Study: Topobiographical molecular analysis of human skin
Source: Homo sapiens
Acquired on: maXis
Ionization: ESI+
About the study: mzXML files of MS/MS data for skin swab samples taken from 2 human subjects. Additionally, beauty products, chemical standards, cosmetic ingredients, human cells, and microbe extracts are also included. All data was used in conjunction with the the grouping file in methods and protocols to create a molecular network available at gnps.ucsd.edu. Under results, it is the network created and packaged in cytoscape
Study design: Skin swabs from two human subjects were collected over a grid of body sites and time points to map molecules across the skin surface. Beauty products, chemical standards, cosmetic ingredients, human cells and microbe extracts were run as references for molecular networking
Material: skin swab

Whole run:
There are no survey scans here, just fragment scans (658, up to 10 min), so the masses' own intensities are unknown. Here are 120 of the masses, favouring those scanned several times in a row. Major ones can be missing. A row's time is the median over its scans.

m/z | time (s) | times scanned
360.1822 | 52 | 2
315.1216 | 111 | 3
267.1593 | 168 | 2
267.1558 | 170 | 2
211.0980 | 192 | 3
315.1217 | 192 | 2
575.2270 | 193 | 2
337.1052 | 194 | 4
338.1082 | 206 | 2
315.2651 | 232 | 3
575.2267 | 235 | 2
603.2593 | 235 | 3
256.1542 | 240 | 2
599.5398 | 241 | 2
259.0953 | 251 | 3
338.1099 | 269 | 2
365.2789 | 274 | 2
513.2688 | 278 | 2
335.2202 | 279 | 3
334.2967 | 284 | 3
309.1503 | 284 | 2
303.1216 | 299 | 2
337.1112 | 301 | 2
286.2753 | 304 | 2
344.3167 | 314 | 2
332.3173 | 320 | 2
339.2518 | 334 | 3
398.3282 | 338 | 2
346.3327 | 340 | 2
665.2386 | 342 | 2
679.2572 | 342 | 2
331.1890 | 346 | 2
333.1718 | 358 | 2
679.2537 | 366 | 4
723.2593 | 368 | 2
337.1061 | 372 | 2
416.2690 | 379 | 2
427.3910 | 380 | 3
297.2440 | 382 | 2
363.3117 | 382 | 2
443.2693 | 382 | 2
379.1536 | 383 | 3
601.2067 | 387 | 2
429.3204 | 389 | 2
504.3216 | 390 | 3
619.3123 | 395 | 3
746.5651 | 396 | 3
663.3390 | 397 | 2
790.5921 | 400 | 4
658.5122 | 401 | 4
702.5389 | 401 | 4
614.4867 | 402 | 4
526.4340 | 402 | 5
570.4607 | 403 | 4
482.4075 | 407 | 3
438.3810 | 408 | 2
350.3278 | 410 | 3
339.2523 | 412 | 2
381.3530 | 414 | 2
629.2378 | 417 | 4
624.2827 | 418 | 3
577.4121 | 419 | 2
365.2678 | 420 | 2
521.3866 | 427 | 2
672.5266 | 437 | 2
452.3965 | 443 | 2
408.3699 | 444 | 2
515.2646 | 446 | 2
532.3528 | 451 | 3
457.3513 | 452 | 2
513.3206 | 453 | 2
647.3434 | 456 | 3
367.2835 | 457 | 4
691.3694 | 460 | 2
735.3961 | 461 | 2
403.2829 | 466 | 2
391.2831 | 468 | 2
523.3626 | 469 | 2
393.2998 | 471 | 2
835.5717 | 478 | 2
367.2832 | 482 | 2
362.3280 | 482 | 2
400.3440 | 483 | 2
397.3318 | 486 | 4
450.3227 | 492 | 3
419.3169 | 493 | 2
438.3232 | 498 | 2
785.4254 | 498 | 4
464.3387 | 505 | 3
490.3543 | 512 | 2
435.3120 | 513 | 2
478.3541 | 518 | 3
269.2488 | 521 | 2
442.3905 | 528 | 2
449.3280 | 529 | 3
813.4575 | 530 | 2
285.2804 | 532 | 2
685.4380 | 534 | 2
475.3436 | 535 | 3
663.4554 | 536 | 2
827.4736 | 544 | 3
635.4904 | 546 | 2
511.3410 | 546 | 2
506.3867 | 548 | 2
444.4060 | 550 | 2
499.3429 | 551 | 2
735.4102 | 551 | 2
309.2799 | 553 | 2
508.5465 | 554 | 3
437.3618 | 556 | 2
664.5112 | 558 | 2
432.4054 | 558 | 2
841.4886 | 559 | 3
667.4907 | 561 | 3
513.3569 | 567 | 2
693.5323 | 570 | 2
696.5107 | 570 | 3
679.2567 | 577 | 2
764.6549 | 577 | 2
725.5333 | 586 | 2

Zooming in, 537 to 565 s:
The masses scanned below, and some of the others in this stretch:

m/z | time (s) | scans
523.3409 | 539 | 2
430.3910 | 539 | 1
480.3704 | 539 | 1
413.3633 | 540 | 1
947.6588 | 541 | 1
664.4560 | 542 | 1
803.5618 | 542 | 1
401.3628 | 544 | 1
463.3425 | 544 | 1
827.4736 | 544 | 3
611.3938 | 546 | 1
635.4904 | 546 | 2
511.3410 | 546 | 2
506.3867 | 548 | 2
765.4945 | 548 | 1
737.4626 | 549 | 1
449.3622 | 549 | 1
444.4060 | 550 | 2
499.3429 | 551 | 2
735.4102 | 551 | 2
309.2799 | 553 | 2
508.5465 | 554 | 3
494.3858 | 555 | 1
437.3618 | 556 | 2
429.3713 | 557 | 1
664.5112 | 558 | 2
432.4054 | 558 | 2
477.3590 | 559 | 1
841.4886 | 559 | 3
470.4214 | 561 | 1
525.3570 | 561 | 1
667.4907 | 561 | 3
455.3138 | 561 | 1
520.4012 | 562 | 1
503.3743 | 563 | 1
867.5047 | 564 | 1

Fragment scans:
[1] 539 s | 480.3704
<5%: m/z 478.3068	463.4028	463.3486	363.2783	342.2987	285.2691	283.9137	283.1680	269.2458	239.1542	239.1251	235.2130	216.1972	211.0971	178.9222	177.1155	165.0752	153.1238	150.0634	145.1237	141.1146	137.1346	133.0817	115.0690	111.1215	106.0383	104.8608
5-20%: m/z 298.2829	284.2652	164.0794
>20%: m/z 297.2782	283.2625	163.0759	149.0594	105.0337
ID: Ion C28H50NO5+, likely [M+NH4]+ of C28H46O5; structure open.
Peak formulas, by exact mass:
m/z 105.0337 C7H5O+
m/z 149.0594 C9H9O2+
m/z 163.0759 C10H11O2+
m/z 283.2625 C18H35O2+
m/z 297.2782 C19H37O2+

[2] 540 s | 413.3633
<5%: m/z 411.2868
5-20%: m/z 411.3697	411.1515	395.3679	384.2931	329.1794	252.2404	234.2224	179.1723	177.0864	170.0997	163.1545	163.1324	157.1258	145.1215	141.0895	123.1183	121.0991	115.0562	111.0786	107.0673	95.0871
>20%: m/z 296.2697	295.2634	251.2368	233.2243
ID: Tentative composition C25H49O4+.
Peak formulas, by exact mass:
m/z 111.0786 C7H11O+
m/z 121.0991 C9H13+
m/z 141.0895 C8H13O2+
m/z 145.1215 C8H17O2+
m/z 163.1324 C8H19O3+
m/z 251.2368 C17H31O+
m/z 295.2634 C19H35O2+

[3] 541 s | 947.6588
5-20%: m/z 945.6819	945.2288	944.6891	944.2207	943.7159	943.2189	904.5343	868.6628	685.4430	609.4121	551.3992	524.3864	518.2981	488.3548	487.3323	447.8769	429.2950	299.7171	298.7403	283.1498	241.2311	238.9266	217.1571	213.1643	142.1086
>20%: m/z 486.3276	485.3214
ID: Comes out with scan 1, and the two masses fit one molecule, C28H46O5, as [M+NH4]+ there and [2M+Na]+ here. The ion is then C56H92NaO10+.
Peak formulas, by exact mass:
m/z 213.1643 C16H21+
m/z 551.3992 C34H56NaO4+
m/z 685.4430 C42H62NaO6+

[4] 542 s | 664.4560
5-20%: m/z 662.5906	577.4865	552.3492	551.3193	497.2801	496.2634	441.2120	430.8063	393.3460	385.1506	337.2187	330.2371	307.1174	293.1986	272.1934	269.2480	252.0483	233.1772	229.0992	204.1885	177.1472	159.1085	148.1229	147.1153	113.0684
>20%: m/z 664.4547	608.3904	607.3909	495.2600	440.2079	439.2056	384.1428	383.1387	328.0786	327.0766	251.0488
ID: Tentative composition C42H64O4P+. What was isolated is the M+1 isotope of that ion.

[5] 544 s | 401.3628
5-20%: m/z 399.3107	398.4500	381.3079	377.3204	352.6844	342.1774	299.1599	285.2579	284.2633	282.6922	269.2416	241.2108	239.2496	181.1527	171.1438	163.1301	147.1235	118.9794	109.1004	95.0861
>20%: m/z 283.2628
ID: Tentative composition C24H49O4+.
Peak formulas, by exact mass:
m/z 95.0861 C7H11+
m/z 109.1004 C8H13+
m/z 163.1301 C8H19O3+
m/z 283.2628 C18H35O2+
m/z 285.2579 C21H33+

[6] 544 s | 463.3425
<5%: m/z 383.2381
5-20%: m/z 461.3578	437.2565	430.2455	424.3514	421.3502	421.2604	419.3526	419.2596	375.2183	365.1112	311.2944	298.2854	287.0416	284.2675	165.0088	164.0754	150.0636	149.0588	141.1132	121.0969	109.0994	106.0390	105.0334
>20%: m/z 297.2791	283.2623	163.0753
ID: Appears at about the same time as scan 1, and the two masses fit one molecule, C28H46O5, as [M+NH4]+ there and [M+H]+ here. The ion is then C28H47O5+.
Peak formulas, by exact mass:
m/z 105.0334 C7H5O+
m/z 109.0994 C8H13+
m/z 149.0588 C9H9O2+
m/z 163.0753 C10H11O2+
m/z 283.2623 C18H35O2+
m/z 297.2791 C19H37O2+
m/z 311.2944 C20H39O2+
m/z 419.3526 C27H47O3+

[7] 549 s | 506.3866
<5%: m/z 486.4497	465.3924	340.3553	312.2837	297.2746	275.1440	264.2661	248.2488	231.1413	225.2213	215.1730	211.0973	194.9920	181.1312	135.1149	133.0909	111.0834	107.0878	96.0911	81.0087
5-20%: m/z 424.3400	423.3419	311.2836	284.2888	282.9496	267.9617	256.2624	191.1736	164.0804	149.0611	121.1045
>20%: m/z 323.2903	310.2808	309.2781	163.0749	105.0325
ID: Tentative composition C30H52NO5+. This scan alone may not settle the call.
Peak formulas, by exact mass:
m/z 105.0325 C7H5O+
m/z 135.1149 C10H15+
m/z 163.0749 C10H11O2+
m/z 225.2213 C15H29O+
m/z 256.2624 C16H34NO+
m/z 264.2661 C18H34N+
m/z 275.1440 C20H19O+
m/z 297.2746 C19H37O2+
m/z 309.2781 C20H37O2+
m/z 323.2903 C21H39O2+
m/z 340.3553 C22H46NO+
m/z 423.3419 C26H47O4+
m/z 424.3400 C25H46NO4+

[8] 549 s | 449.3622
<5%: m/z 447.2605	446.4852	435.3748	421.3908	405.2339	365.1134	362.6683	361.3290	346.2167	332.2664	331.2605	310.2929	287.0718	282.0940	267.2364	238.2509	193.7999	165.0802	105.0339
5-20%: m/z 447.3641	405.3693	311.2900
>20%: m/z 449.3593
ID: Ion formula C26H50NaO4+; adduct and structure open. This ion alone may not settle the call.

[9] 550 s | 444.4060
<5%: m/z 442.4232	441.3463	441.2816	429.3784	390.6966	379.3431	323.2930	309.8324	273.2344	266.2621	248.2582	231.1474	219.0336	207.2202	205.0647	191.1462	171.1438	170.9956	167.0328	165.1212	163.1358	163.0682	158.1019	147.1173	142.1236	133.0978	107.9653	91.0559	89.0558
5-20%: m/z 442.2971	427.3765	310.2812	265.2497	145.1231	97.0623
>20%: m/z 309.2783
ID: Ion formula C26H54NO4+; adduct and structure open. Much of the strong signal is not assigned to this ion.

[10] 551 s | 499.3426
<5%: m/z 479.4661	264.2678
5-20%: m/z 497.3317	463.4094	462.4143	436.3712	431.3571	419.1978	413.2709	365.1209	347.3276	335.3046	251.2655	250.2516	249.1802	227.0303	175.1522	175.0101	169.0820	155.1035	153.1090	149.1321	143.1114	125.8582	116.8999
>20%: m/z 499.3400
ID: Tentative composition C29H48NaO5+. This ion alone may not settle the call.

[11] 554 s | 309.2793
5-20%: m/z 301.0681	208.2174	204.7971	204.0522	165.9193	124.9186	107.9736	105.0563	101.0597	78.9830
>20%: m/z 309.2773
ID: Tentative composition C20H37O2+. This scan alone may not settle the call.

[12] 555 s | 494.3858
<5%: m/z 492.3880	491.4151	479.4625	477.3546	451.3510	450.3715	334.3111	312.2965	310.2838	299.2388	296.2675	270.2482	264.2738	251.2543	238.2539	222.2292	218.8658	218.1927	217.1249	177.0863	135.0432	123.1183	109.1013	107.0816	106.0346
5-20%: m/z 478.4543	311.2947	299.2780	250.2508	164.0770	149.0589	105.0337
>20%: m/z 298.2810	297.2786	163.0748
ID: Tentative composition C29H52NO5+. This scan alone may not settle the call.
Candidates for C29H48O5 [M+NH4]+, with the chance of each:
CCCCCCCCCCCCCCCC(=O)OCC(C)OCC(C)OC(=O)c1ccccc1 (in silico) (13%)
none of these (87%)
Peak formulas, by exact mass:
m/z 105.0337 C7H5O+
m/z 149.0589 C9H9O2+
m/z 163.0748 C10H11O2+
m/z 250.2508 C17H32N+
m/z 297.2786 C19H37O2+
m/z 311.2947 C20H39O2+

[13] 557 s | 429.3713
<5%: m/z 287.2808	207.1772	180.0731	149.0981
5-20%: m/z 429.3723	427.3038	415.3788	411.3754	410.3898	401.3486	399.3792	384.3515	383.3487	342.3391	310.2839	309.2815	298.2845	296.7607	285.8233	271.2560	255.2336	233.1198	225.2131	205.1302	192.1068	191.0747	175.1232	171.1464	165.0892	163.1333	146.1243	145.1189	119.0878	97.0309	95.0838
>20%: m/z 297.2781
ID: Tentative composition C29H49O2+. This scan alone may not settle the call.
Peak formulas, by exact mass:
m/z 95.0838 C7H11+
m/z 165.0892 C10H13O2+
m/z 297.2781 C19H37O2+
m/z 429.3723 C29H49O2+ precursor

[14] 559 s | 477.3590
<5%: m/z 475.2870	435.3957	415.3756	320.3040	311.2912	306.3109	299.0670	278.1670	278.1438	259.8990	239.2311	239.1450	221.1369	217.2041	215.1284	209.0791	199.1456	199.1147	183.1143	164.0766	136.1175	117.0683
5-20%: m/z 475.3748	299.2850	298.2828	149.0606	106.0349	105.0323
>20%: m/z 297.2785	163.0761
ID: Ion C29H49O5+, likely [M+H]+ of C29H48O5; structure open. This scan alone may not settle the call.
Candidates for C29H48O5 [M+H]+, with the chance of each:
CCCCCCCCCCCCCCCC(=O)OCC(C)OCC(C)OC(=O)c1ccccc1 (in silico) (10%)
none of these (90%)
Peak formulas, by exact mass:
m/z 105.0323 C7H5O+
m/z 149.0606 C9H9O2+
m/z 163.0761 C10H11O2+
m/z 297.2785 C19H37O2+
m/z 311.2912 C20H39O2+

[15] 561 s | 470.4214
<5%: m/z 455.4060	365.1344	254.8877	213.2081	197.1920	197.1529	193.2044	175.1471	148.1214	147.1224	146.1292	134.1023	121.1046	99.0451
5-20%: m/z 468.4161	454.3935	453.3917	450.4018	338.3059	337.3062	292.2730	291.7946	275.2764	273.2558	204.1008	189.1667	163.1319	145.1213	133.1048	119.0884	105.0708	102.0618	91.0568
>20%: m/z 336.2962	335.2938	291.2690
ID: Tentative composition C28H56NO4+. Much of the strong signal is not assigned to this ion.

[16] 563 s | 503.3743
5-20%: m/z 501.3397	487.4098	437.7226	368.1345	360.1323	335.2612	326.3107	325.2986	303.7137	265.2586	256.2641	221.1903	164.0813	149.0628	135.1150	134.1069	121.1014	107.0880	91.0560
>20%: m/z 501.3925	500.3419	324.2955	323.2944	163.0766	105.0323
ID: Tentative composition C31H51O5+.

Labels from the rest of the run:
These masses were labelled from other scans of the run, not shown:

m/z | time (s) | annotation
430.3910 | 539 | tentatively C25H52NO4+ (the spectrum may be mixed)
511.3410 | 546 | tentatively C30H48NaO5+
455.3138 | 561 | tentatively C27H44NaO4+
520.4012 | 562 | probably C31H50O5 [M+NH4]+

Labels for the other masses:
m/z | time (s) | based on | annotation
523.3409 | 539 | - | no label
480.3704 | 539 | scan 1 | probably C28H46O5 [M+NH4]+
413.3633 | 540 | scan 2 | tentatively C25H49O4+
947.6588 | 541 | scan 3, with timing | probably [2M+Na]+ of the molecule that gives 480.3704 (C28H46O5)
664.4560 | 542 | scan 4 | perhaps an isotope peak of C42H64O4P+
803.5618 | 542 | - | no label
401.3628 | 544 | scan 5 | tentatively C24H49O4+
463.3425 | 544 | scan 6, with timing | probably [M+H]+ of the molecule that gives 480.3704 (C28H46O5)
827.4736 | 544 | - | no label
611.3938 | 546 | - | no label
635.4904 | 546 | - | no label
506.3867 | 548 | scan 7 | tentatively C30H52NO5+
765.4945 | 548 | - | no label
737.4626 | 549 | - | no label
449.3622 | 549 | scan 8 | probably C26H50NaO4+
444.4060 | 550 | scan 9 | probably C26H54NO4+ (the spectrum may be mixed)
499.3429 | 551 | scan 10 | tentatively C29H48NaO5+
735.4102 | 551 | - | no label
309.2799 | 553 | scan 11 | tentatively C20H37O2+
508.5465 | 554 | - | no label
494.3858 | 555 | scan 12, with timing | probably [M+NH4]+ of the molecule that gives 477.3590 (C29H48O5)
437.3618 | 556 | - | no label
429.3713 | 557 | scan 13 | tentatively C29H49O2+
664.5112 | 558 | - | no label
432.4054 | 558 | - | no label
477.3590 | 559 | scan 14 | probably C29H48O5 [M+H]+
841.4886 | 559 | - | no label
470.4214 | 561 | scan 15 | tentatively C28H56NO4+ (the spectrum may be mixed)
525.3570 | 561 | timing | probably [M+Na]+ of the molecule that gives 520.4012 (C31H50O5)
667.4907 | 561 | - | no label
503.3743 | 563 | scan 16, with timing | probably [M+H]+ of the molecule that gives 520.4012 (C31H50O5)
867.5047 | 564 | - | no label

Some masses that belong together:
- At 539 s, 3 masses probably come from one molecule, C28H46O5: 480.3704 [M+NH4]+, 463.3425 [M+H]+ and 947.6588 [2M+Na]+.
- At 559 s, 2 masses probably come from one molecule, C29H48O5: 477.3590 [M+H]+ and 494.3858 [M+NH4]+.
- At 562 s, 3 masses probably come from one molecule, C31H50O5: 520.4012 [M+NH4]+, 503.3743 [M+H]+ and 525.3570 [M+Na]+.